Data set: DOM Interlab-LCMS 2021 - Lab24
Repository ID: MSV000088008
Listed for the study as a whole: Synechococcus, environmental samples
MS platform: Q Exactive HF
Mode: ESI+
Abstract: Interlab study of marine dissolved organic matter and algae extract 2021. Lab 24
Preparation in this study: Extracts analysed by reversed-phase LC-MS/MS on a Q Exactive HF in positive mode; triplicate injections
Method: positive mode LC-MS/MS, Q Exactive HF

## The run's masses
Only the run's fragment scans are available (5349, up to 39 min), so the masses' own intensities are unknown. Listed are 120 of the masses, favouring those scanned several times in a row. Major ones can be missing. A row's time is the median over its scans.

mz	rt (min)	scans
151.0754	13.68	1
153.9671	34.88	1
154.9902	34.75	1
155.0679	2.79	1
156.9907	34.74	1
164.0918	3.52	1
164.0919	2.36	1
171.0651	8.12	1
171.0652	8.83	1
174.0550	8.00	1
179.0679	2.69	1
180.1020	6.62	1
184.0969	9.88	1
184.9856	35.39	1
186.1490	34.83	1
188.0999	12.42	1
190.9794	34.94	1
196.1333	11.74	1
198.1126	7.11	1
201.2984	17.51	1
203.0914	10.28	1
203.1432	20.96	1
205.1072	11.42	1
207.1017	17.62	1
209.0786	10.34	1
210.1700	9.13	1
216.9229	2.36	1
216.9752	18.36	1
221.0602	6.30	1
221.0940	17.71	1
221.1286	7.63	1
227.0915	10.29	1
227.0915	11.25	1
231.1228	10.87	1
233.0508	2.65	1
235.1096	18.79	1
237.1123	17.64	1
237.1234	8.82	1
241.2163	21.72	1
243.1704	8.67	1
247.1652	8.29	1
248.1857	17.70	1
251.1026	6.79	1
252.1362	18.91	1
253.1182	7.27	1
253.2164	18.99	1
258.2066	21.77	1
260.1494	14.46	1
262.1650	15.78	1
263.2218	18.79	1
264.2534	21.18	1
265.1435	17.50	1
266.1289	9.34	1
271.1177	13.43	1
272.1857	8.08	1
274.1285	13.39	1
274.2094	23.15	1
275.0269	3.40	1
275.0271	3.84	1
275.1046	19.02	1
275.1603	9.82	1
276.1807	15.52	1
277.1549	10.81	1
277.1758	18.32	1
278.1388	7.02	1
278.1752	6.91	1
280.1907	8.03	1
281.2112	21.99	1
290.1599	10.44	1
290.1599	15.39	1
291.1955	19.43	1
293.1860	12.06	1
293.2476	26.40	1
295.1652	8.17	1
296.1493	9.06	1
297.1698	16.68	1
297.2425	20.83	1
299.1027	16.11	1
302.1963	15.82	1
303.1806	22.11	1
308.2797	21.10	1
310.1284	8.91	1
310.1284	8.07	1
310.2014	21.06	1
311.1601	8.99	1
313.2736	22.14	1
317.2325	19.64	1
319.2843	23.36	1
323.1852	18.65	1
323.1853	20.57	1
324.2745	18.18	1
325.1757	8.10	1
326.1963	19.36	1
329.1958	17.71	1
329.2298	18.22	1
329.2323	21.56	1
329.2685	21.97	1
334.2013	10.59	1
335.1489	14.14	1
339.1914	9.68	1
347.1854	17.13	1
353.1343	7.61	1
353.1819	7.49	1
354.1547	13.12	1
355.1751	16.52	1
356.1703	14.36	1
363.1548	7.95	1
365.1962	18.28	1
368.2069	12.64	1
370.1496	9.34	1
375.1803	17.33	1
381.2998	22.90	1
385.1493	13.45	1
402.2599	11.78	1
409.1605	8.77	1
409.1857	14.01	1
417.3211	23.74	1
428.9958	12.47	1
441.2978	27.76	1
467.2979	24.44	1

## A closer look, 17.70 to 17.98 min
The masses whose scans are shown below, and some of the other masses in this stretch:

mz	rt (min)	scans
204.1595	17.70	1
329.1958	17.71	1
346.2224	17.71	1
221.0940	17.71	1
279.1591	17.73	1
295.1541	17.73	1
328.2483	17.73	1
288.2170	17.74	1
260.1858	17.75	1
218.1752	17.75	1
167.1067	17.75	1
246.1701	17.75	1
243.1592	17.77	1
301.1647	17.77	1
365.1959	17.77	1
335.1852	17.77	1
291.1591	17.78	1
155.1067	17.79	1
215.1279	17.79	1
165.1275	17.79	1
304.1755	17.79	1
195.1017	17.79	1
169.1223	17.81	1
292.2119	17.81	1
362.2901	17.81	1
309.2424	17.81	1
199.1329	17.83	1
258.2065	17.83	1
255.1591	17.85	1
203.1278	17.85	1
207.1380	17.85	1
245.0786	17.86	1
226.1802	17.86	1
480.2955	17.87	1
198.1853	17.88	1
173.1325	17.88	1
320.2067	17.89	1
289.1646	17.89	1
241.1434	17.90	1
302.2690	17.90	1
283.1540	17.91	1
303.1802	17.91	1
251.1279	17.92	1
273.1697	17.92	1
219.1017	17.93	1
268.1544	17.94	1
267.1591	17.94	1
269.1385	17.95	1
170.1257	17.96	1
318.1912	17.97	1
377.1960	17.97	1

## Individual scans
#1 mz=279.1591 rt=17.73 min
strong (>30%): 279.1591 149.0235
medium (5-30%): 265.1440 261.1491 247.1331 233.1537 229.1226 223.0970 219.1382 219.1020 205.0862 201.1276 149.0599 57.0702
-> The ion is C16H23O4+. (p = 1.00). Likely class: Benzene and substituted derivatives.
Fragment ions:
- 279.1591: C16H23O4+ (precursor)
- 265.1440: C15H21O4+ (CH2 lost)
- 261.1491: C16H21O3+ (H2O lost)
- 247.1331: C15H19O3+ (CH4O lost)
- 233.1537: C15H21O2+ (CH2O2 lost)
- 229.1226: C15H17O2+
- 223.0970: C12H15O4+ (C4H8 lost)
- 219.1382: C14H19O2+ (C2H4O2 lost)
- 219.1020: C13H15O3+ (C3H8O lost)
- 205.0862: C12H13O3+ (C4H10O lost)
- 201.1276: C14H17O+ (C2H6O3 lost)
- 149.0599: C9H9O2+
- 149.0235: C8H5O3+
- 57.0702: C4H9+

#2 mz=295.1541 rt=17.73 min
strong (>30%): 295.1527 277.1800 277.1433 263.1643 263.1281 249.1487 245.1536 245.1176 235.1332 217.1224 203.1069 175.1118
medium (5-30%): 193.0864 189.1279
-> The ion is C16H23O5+. (p = 1.00).
Fragment ions:
- 295.1527: C16H23O5+ (precursor)
- 277.1433: C16H21O4+ (H2O lost)
- 263.1281: C15H19O4+ (CH4O lost)
- 249.1487: C15H21O3+ (CH2O2 lost)
- 245.1176: C15H17O3+
- 235.1332: C14H19O3+ (C2H4O2 lost)
- 217.1224: C14H17O2+ (C2H6O3 lost)
- 203.1069: C13H15O2+ (C3H8O3 lost)
- 193.0864: C11H13O3+
- 189.1279: C13H17O+
- 175.1118: C12H15O+

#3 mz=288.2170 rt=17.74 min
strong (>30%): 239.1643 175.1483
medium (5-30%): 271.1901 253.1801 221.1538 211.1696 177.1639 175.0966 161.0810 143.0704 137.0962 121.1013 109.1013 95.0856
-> The ion is C15H30NO4+. (p = 1.00).
Fragment ions:
- 271.1901: C15H27O4+ (NH3 lost)
- 253.1801: C15H25O3+ (H2O + NH3 lost)
- 239.1643: C14H23O3+
- 221.1538: C14H21O2+
- 211.1696: C13H23O2+ (C2H7NO2 lost)
- 177.1639: C13H21+
- 175.1483: C13H19+
- 175.0966: C8H15O4+
- 161.0810: C7H13O4+
- 143.0704: C7H11O3+
- 137.0962: C9H13O+
- 121.1013: C9H13+
- 109.1013: C8H13+
- 95.0856: C7H11+

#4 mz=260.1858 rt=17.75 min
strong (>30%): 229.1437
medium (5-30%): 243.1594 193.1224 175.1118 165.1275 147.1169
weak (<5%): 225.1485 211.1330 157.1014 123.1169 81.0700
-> The ion is C13H26NO4+. (p = 1.00).
Fragment ions:
- 243.1594: C13H23O4+ (NH3 lost)
- 229.1437: C12H21O4+ (CH5N lost)
- 211.1330: C12H19O3+
- 193.1224: C12H17O2+
- 175.1118: C12H15O+
- 165.1275: C11H17O+
- 147.1169: C11H15+

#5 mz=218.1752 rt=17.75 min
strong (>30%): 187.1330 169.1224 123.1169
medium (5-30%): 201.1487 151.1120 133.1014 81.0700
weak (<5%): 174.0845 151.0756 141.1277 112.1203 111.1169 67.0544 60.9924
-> The ion is C11H24NO3+. (p = 1.00).
Fragment ions:
- 201.1487: C11H21O3+ (NH3 lost)
- 187.1330: C10H19O3+ (CH5N lost)
- 169.1224: C10H17O2+
- 151.1120: C10H15O+
- 141.1277: C9H17O+ (C2H7NO2 lost)
- 133.1014: C10H13+
- 123.1169: C9H15+
- 81.0700: C6H9+
- 67.0544: C5H7+

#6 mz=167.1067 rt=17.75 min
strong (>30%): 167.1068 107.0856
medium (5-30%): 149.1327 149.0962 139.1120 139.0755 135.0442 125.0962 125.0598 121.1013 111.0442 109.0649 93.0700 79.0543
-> The ion is C10H15O2+. (p = 1.00).
Fragment ions:
- 167.1068: C10H15O2+ (precursor)
- 149.0962: C10H13O+ (H2O lost)
- 139.1120: C9H15O+ (CO lost)
- 139.0755: C8H11O2+ (C2H4 lost)
- 125.0962: C8H13O+ (C2H2O lost)
- 125.0598: C7H9O2+ (C3H6 lost)
- 121.1013: C9H13+ (CH2O2 lost)
- 111.0442: C6H7O2+ (C4H8 lost)
- 109.0649: C7H9O+ (C3H6O lost)
- 107.0856: C8H11+ (C2H4O2 lost)
- 93.0700: C7H9+ (C3H6O2 lost)
- 79.0543: C6H7+ (C4H8O2 lost)

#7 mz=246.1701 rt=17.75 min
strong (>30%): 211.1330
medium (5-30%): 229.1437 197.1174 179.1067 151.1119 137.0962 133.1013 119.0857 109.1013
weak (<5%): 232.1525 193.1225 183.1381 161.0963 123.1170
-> The ion is C12H24NO4+. (p = 1.00).
Fragment ions:
- 229.1437: C12H21O4+ (NH3 lost)
- 211.1330: C12H19O3+ (H2O + NH3 lost)
- 197.1174: C11H17O3+
- 193.1225: C12H17O2+ (2 H2O + NH3 lost)
- 179.1067: C11H15O2+
- 151.1119: C10H15O+
- 137.0962: C9H13O+
- 133.1013: C10H13+
- 119.0857: C9H11+
- 109.1013: C8H13+

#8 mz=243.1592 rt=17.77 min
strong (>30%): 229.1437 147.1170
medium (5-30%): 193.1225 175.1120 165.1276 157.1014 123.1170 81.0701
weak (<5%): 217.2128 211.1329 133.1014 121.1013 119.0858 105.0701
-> The ion is C13H23O4+. (p = 1.00).
Fragment ions:
- 229.1437: C12H21O4+ (CH2 lost)
- 211.1329: C12H19O3+ (CH4O lost)
- 193.1225: C12H17O2+
- 175.1120: C12H15O+
- 165.1276: C11H17O+ (C2H6O3 lost)
- 157.1014: C12H13+
- 147.1170: C11H15+
- 123.1170: C9H15+
- 121.1013: C9H13+
- 119.0858: C9H11+
- 81.0701: C6H9+

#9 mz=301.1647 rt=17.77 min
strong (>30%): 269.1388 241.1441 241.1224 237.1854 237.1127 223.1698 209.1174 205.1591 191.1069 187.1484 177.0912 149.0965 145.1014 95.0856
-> Likely formula C15H24O6 ([M+H]+, ion C15H25O6+). (p = 0.83).
Fragment ions:
- 269.1388: C14H21O5+ (CH4O lost)
- 241.1441: C13H21O4+ (C2H4O2 lost)
- 237.1127: C13H17O4+
- 223.1698: C14H23O2+ (CH2O4 lost)
- 209.1174: C12H17O3+ (C3H8O3 lost)
- 205.1591: C14H21O+ (CH4O5 lost)
- 191.1069: C12H15O2+
- 187.1484: C14H19+
- 149.0965: C10H13O+
- 145.1014: C11H13+
- 95.0856: C7H11+

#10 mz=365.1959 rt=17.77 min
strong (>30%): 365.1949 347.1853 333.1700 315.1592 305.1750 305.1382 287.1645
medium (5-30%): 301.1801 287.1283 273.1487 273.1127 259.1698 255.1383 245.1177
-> Likely formula C20H28O6 ([M+H]+, ion C20H29O6+). (p = 0.83).
Fragment ions:
- 365.1949: C20H29O6+ (precursor)
- 347.1853: C20H27O5+ (H2O lost)
- 333.1700: C19H25O5+ (CH4O lost)
- 315.1592: C19H23O4+
- 305.1750: C18H25O4+ (C2H4O2 lost)
- 305.1382: C17H21O5+ (C3H8O lost)
- 301.1801: C19H25O3+ (CH2O2 + H2O lost)
- 287.1645: C18H23O3+ (C2H6O3 lost)
- 287.1283: C17H19O4+
- 273.1487: C17H21O3+ (C3H8O3 lost)
- 259.1698: C17H23O2+
- 255.1383: C17H19O2+
- 245.1177: C15H17O3+

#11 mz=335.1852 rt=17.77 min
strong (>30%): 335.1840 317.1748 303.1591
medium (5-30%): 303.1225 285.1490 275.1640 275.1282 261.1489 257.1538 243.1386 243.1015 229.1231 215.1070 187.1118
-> The ion is C19H27O5+. (p = 1.00).
Fragment ions:
- 335.1840: C19H27O5+ (precursor)
- 317.1748: C19H25O4+ (H2O lost)
- 303.1591: C18H23O4+ (CH4O lost)
- 285.1490: C18H21O3+
- 275.1640: C17H23O3+ (C2H4O2 lost)
- 275.1282: C16H19O4+ (C3H8O lost)
- 261.1489: C16H21O3+ (C3H6O2 lost)
- 257.1538: C17H21O2+ (C2H6O3 lost)
- 243.1386: C16H19O2+ (C3H8O3 lost)
- 229.1231: C15H17O2+
- 215.1070: C14H15O2+
- 187.1118: C13H15O+

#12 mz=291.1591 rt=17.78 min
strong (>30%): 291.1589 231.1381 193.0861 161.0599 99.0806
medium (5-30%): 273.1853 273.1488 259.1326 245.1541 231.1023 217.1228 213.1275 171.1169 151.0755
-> The ion is C17H23O4+. (p = 1.00).
Fragment ions:
- 291.1589: C17H23O4+ (precursor)
- 273.1488: C17H21O3+ (H2O lost)
- 259.1326: C16H19O3+ (CH4O lost)
- 245.1541: C16H21O2+ (CH2O2 lost)
- 231.1381: C15H19O2+ (C2H4O2 lost)
- 231.1023: C14H15O3+ (C3H8O lost)
- 217.1228: C14H17O2+ (C3H6O2 lost)
- 213.1275: C15H17O+ (C2H6O3 lost)
- 193.0861: C11H13O3+ (C6H10O lost)
- 171.1169: C13H15+
- 161.0599: C10H9O2+
- 151.0755: C9H11O2+
- 99.0806: C6H11O+

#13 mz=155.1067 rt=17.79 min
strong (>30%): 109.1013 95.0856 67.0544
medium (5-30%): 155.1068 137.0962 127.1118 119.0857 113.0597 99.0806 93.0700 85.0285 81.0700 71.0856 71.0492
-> The ion is C9H15O2+. (p = 1.00).
Fragment ions:
- 155.1068: C9H15O2+ (precursor)
- 137.0962: C9H13O+ (H2O lost)
- 127.1118: C8H15O+ (CO lost)
- 119.0857: C9H11+ (2 H2O lost)
- 113.0597: C6H9O2+ (C3H6 lost)
- 109.1013: C8H13+ (CH2O2 lost)
- 99.0806: C6H11O+ (C3H4O lost)
- 95.0856: C7H11+ (C2H4O2 lost)
- 93.0700: C7H9+ (C2H6O2 lost)
- 85.0285: C4H5O2+ (C5H10 lost)
- 81.0700: C6H9+ (C3H6O2 lost)
- 71.0856: C5H11+ (C4H4O2 lost)
- 71.0492: C4H7O+ (C5H8O lost)
- 67.0544: C5H7+ (C4H8O2 lost)

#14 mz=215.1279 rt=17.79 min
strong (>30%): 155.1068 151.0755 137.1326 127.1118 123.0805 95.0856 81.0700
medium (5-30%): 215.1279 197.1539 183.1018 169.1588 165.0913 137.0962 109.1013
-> Likely formula C11H18O4 ([M+H]+, ion C11H19O4+). (p = 0.97).
Fragment ions:
- 215.1279: C11H19O4+ (precursor)
- 183.1018: C10H15O3+ (CH4O lost)
- 165.0913: C10H13O2+
- 155.1068: C9H15O2+ (C2H4O2 lost)
- 151.0755: C9H11O2+
- 137.1326: C10H17+ (CH2O4 lost)
- 137.0962: C9H13O+ (C2H6O3 lost)
- 127.1118: C8H15O+ (C3H4O3 lost)
- 123.0805: C8H11O+ (C3H8O3 lost)
- 109.1013: C8H13+
- 95.0856: C7H11+
- 81.0700: C6H9+

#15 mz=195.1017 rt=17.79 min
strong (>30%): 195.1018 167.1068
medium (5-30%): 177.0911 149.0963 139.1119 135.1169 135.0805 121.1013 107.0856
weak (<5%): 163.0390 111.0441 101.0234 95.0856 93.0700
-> The ion is C11H15O3+. (p = 1.00).
Fragment ions:
- 195.1018: C11H15O3+ (precursor)
- 177.0911: C11H13O2+ (H2O lost)
- 167.1068: C10H15O2+ (CO lost)
- 149.0963: C10H13O+ (CH2O2 lost)
- 139.1119: C9H15O+ (C2O2 lost)
- 135.0805: C9H11O+ (C2H4O2 lost)
- 121.1013: C9H13+ (C2H2O3 lost)
- 111.0441: C6H7O2+ (C5H8O lost)
- 107.0856: C8H11+ (C3H4O3 lost)
- 101.0234: C4H5O3+ (C7H10 lost)
- 95.0856: C7H11+
- 93.0700: C7H9+

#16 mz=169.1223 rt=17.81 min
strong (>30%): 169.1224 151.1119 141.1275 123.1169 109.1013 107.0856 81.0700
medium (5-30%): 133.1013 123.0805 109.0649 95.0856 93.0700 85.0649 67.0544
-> The ion is C10H17O2+. May be an in-source fragment. (p = 1.00).
Fragment ions:
- 169.1224: C10H17O2+ (precursor)
- 151.1119: C10H15O+ (H2O lost)
- 141.1275: C9H17O+ (CO lost)
- 133.1013: C10H13+ (2 H2O lost)
- 123.1169: C9H15+ (CH2O2 lost)
- 123.0805: C8H11O+ (C2H6O lost)
- 109.1013: C8H13+ (C2H4O2 lost)
- 109.0649: C7H9O+ (C3H8O lost)
- 107.0856: C8H11+ (C2H6O2 lost)
- 95.0856: C7H11+ (C3H6O2 lost)
- 93.0700: C7H9+ (C3H8O2 lost)
- 85.0649: C5H9O+ (C5H8O lost)
- 81.0700: C6H9+ (C4H8O2 lost)
- 67.0544: C5H7+

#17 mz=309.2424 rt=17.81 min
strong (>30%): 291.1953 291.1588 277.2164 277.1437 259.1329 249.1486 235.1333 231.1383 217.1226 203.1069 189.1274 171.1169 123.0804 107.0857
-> The ion is C19H33O3+. This scan alone may not settle the call.

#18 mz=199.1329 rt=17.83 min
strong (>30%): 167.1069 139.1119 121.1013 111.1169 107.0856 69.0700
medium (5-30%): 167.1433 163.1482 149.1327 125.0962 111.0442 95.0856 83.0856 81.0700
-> The ion is C11H19O3+. (p = 1.00).
Fragment ions:
- 167.1069: C10H15O2+ (CH4O lost)
- 139.1119: C9H15O+ (C2H4O2 lost)
- 125.0962: C8H13O+ (C3H6O2 lost)
- 121.1013: C9H13+ (C2H6O3 lost)
- 111.1169: C8H15+ (C3H4O3 lost)
- 111.0442: C6H7O2+ (C5H12O lost)
- 107.0856: C8H11+ (C3H8O3 lost)
- 95.0856: C7H11+
- 83.0856: C6H11+
- 81.0700: C6H9+
- 69.0700: C5H9+

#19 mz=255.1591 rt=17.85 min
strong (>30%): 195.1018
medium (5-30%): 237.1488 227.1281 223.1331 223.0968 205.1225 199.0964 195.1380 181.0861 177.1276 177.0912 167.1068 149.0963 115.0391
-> Ion formula probably C14H23O4+. (p = 0.79).
Fragment ions:
- 237.1488: C14H21O3+ (H2O lost)
- 227.1281: C12H19O4+ (C2H4 lost)
- 223.1331: C13H19O3+ (CH4O lost)
- 205.1225: C13H17O2+
- 199.0964: C10H15O4+ (C4H8 lost)
- 195.1380: C12H19O2+ (C2H4O2 lost)
- 195.1018: C11H15O3+ (C3H8O lost)
- 181.0861: C10H13O3+ (C4H10O lost)
- 177.1276: C12H17O+ (C2H6O3 lost)
- 177.0912: C11H13O2+
- 167.1068: C10H15O2+ (C4H8O2 lost)
- 149.0963: C10H13O+
- 115.0391: C5H7O3+

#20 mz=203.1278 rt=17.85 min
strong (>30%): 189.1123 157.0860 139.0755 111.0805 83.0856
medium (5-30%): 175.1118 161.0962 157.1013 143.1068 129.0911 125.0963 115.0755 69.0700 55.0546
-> Likely formula C10H18O4 ([M+H]+, ion C10H19O4+). (p = 0.96). Likely class: Fatty Acyls.
Structure candidates for C10H18O4 [M+H]+, most likely first:
- 8-ethoxy-8-oxooctanoic acid, CCOC(=O)CCCCCCC(=O)O: 0.18
- Dimethyl suberate, COC(=O)CCCCCCC(=O)OC: 0.13
- Sebacic acid, O=C(O)CCCCCCCCC(=O)O: 0.09
- COC(=O)CCCCCCCC(=O)O: 0.08
- not listed: 0.52
Fragment ions:
- 189.1123: C9H17O4+ (CH2 lost)
- 157.0860: C8H13O3+ (C2H6O lost)
- 143.1068: C8H15O2+ (C2H4O2 lost)
- 139.0755: C8H11O2+
- 129.0911: C7H13O2+ (C3H6O2 lost)
- 125.0963: C8H13O+ (C2H6O3 lost)
- 115.0755: C6H11O2+ (C4H8O2 lost)
- 111.0805: C7H11O+ (C3H8O3 lost)
- 83.0856: C6H11+
- 69.0700: C5H9+
- 55.0546: C4H7+

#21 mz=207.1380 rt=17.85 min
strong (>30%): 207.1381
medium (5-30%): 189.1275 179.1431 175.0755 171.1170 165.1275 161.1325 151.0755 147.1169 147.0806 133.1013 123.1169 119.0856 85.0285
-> The ion is C13H19O2+. (p = 1.00).
Fragment ions:
- 207.1381: C13H19O2+ (precursor)
- 189.1275: C13H17O+ (H2O lost)
- 179.1431: C12H19O+ (CO lost)
- 171.1170: C13H15+ (2 H2O lost)
- 165.1275: C11H17O+ (C2H2O lost)
- 161.1325: C12H17+ (CH2O2 lost)
- 151.0755: C9H11O2+ (C4H8 lost)
- 147.1169: C11H15+ (C2H4O2 lost)
- 147.0806: C10H11O+ (C3H8O lost)
- 133.1013: C10H13+ (C3H6O2 lost)
- 123.1169: C9H15+ (C4H4O2 lost)
- 119.0856: C9H11+ (C4H8O2 lost)
- 85.0285: C4H5O2+

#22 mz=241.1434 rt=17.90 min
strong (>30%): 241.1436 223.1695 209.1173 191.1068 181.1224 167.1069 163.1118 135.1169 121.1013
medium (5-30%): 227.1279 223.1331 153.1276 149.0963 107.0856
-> The ion is C13H21O4+. (p = 1.00).
Fragment ions:
- 241.1436: C13H21O4+ (precursor)
- 227.1279: C12H19O4+ (CH2 lost)
- 223.1331: C13H19O3+ (H2O lost)
- 209.1173: C12H17O3+ (CH4O lost)
- 191.1068: C12H15O2+
- 181.1224: C11H17O2+ (C2H4O2 lost)
- 167.1069: C10H15O2+ (C3H6O2 lost)
- 163.1118: C11H15O+ (C2H6O3 lost)
- 153.1276: C10H17O+ (C3H4O3 lost)
- 149.0963: C10H13O+ (C3H8O3 lost)
- 135.1169: C10H15+
- 121.1013: C9H13+
- 107.0856: C8H11+

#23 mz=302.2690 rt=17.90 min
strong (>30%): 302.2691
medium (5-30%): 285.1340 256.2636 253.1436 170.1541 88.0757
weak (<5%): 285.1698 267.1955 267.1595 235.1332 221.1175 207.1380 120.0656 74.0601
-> Likely formula C17H35NO3 ([M+H]+, ion C17H36NO3+). (p = 0.85). Likely class: Carboxylic acids and derivatives.
Fragment ions:
- 302.2691: C17H36NO3+ (precursor)
- 256.2636: C16H34NO+ (CH2O2 lost)
- 170.1541: C10H20NO+
- 120.0656: C4H10NO3+
- 88.0757: C4H10NO+
- 74.0601: C3H8NO+

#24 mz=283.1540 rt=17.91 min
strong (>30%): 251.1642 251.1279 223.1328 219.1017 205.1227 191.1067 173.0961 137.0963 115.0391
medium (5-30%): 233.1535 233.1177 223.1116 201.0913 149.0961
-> The ion is C15H23O5+. (p = 1.00).
Fragment ions:
- 251.1279: C14H19O4+ (CH4O lost)
- 233.1177: C14H17O3+
- 223.1328: C13H19O3+ (C2H4O2 lost)
- 219.1017: C13H15O3+
- 205.1227: C13H17O2+ (C2H6O3 lost)
- 201.0913: C13H13O2+
- 191.1067: C12H15O2+ (C3H8O3 lost)
- 173.0961: C12H13O+
- 149.0961: C10H13O+
- 137.0963: C9H13O+
- 115.0391: C5H7O3+

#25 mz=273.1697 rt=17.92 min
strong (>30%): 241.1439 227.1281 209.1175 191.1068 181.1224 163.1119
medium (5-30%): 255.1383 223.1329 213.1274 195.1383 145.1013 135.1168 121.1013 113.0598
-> Likely formula C14H24O5 ([M+H]+, ion C14H25O5+). (p = 0.99).
Fragment ions:
- 241.1439: C13H21O4+ (CH4O lost)
- 227.1281: C12H19O4+ (C2H6O lost)
- 223.1329: C13H19O3+
- 209.1175: C12H17O3+
- 195.1383: C12H19O2+ (C2H6O3 lost)
- 191.1068: C12H15O2+
- 181.1224: C11H17O2+ (C3H8O3 lost)
- 163.1119: C11H15O+
- 145.1013: C11H13+
- 135.1168: C10H15+
- 121.1013: C9H13+
- 113.0598: C6H9O2+

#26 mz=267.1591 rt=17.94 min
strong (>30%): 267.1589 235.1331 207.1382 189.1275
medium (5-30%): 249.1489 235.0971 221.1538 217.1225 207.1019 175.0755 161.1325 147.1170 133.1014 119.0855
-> The ion is C15H23O4+. (p = 1.00).
Fragment ions:
- 267.1589: C15H23O4+ (precursor)
- 249.1489: C15H21O3+ (H2O lost)
- 235.1331: C14H19O3+ (CH4O lost)
- 221.1538: C14H21O2+ (CH2O2 lost)
- 217.1225: C14H17O2+
- 207.1382: C13H19O2+ (C2H4O2 lost)
- 207.1019: C12H15O3+ (C3H8O lost)
- 189.1275: C13H17O+ (C2H6O3 lost)
- 161.1325: C12H17+
- 147.1170: C11H15+
- 133.1014: C10H13+
- 119.0855: C9H11+

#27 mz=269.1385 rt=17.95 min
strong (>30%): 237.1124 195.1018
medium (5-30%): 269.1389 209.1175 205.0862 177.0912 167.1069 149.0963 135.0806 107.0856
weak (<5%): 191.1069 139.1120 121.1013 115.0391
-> The ion is C14H21O5+. (p = 1.00).
Fragment ions:
- 269.1389: C14H21O5+ (precursor)
- 237.1124: C13H17O4+ (CH4O lost)
- 209.1175: C12H17O3+ (C2H4O2 lost)
- 205.0862: C12H13O3+
- 195.1018: C11H15O3+ (C3H6O2 lost)
- 191.1069: C12H15O2+ (C2H6O3 lost)
- 177.0912: C11H13O2+ (C3H8O3 lost)
- 167.1069: C10H15O2+
- 149.0963: C10H13O+
- 139.1120: C9H15O+
- 135.0806: C9H11O+
- 121.1013: C9H13+
- 107.0856: C8H11+

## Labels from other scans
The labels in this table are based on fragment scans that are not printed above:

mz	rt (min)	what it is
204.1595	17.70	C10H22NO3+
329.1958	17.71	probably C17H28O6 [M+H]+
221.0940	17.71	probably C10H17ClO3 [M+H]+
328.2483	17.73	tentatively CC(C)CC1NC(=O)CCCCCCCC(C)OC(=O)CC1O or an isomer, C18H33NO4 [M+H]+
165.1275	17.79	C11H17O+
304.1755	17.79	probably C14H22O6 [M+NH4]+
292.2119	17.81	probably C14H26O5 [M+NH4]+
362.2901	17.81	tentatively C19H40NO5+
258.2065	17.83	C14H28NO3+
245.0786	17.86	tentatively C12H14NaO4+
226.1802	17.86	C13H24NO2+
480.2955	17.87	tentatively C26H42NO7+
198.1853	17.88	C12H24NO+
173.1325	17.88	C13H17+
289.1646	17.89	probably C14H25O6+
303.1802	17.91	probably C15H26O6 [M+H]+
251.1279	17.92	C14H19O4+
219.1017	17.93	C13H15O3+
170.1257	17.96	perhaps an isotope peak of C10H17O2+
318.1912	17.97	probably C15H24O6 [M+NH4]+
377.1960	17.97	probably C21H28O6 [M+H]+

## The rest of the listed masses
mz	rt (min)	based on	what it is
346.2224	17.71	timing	probably [M+NH4]+ of the molecule that gives 329.1958 (C17H28O6)
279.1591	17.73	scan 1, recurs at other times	C16H23O4+ (perhaps background, or a peak's tail)
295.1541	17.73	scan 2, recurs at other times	C16H23O5+ (perhaps background, or a peak's tail)
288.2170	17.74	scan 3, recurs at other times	C15H30NO4+ (perhaps background, or a peak's tail)
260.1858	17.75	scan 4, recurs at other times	C13H26NO4+ (perhaps background, or a peak's tail)
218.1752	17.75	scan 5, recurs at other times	C11H24NO3+ (perhaps background, or a peak's tail)
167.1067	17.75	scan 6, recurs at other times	C10H15O2+ (perhaps background, or a peak's tail)
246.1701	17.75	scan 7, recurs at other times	C12H24NO4+ (perhaps background, or a peak's tail)
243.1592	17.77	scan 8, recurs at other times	C13H23O4+ (perhaps background, or a peak's tail)
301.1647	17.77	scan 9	probably C15H24O6 [M+H]+
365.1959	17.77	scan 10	probably C20H28O6 [M+H]+
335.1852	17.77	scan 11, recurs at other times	C19H27O5+ (perhaps background, or a peak's tail)
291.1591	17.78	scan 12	C17H23O4+
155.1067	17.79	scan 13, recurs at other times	C9H15O2+ (perhaps background, or a peak's tail)
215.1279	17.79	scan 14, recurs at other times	probably C11H18O4 [M+H]+ (perhaps background, or a peak's tail)
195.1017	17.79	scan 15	C11H15O3+
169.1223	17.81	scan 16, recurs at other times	C10H17O2+ (perhaps background, or a peak's tail)
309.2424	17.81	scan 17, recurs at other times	probably C19H33O3+ (perhaps background, or a peak's tail)
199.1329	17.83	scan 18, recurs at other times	C11H19O3+ (perhaps background, or a peak's tail)
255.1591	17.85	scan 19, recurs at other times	tentatively C14H23O4+ (perhaps background, or a peak's tail)
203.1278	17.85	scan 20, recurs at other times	probably C10H18O4 [M+H]+ (perhaps background, or a peak's tail)
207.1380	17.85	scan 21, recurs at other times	C13H19O2+ (perhaps background, or a peak's tail)
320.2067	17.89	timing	probably [M+NH4]+ of the molecule that gives 303.1802 (C15H26O6)
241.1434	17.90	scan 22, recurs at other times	C13H21O4+ (perhaps background, or a peak's tail)
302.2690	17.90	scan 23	probably C17H35NO3 [M+H]+
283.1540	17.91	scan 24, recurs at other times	C15H23O5+ (perhaps background, or a peak's tail)
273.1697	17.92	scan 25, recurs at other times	probably C14H24O5 [M+H]+ (perhaps background, or a peak's tail)
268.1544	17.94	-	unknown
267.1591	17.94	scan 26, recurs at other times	C15H23O4+ (perhaps background, or a peak's tail)
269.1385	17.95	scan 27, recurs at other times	C14H21O5+ (perhaps background, or a peak's tail)

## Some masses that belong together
- At 17.71 min, 2 masses probably come from one molecule, C17H28O6: 329.1958 [M+H]+ and 346.2224 [M+NH4]+.
- At 17.91 min, 2 masses probably come from one molecule, C15H26O6: 303.1802 [M+H]+ and 320.2067 [M+NH4]+.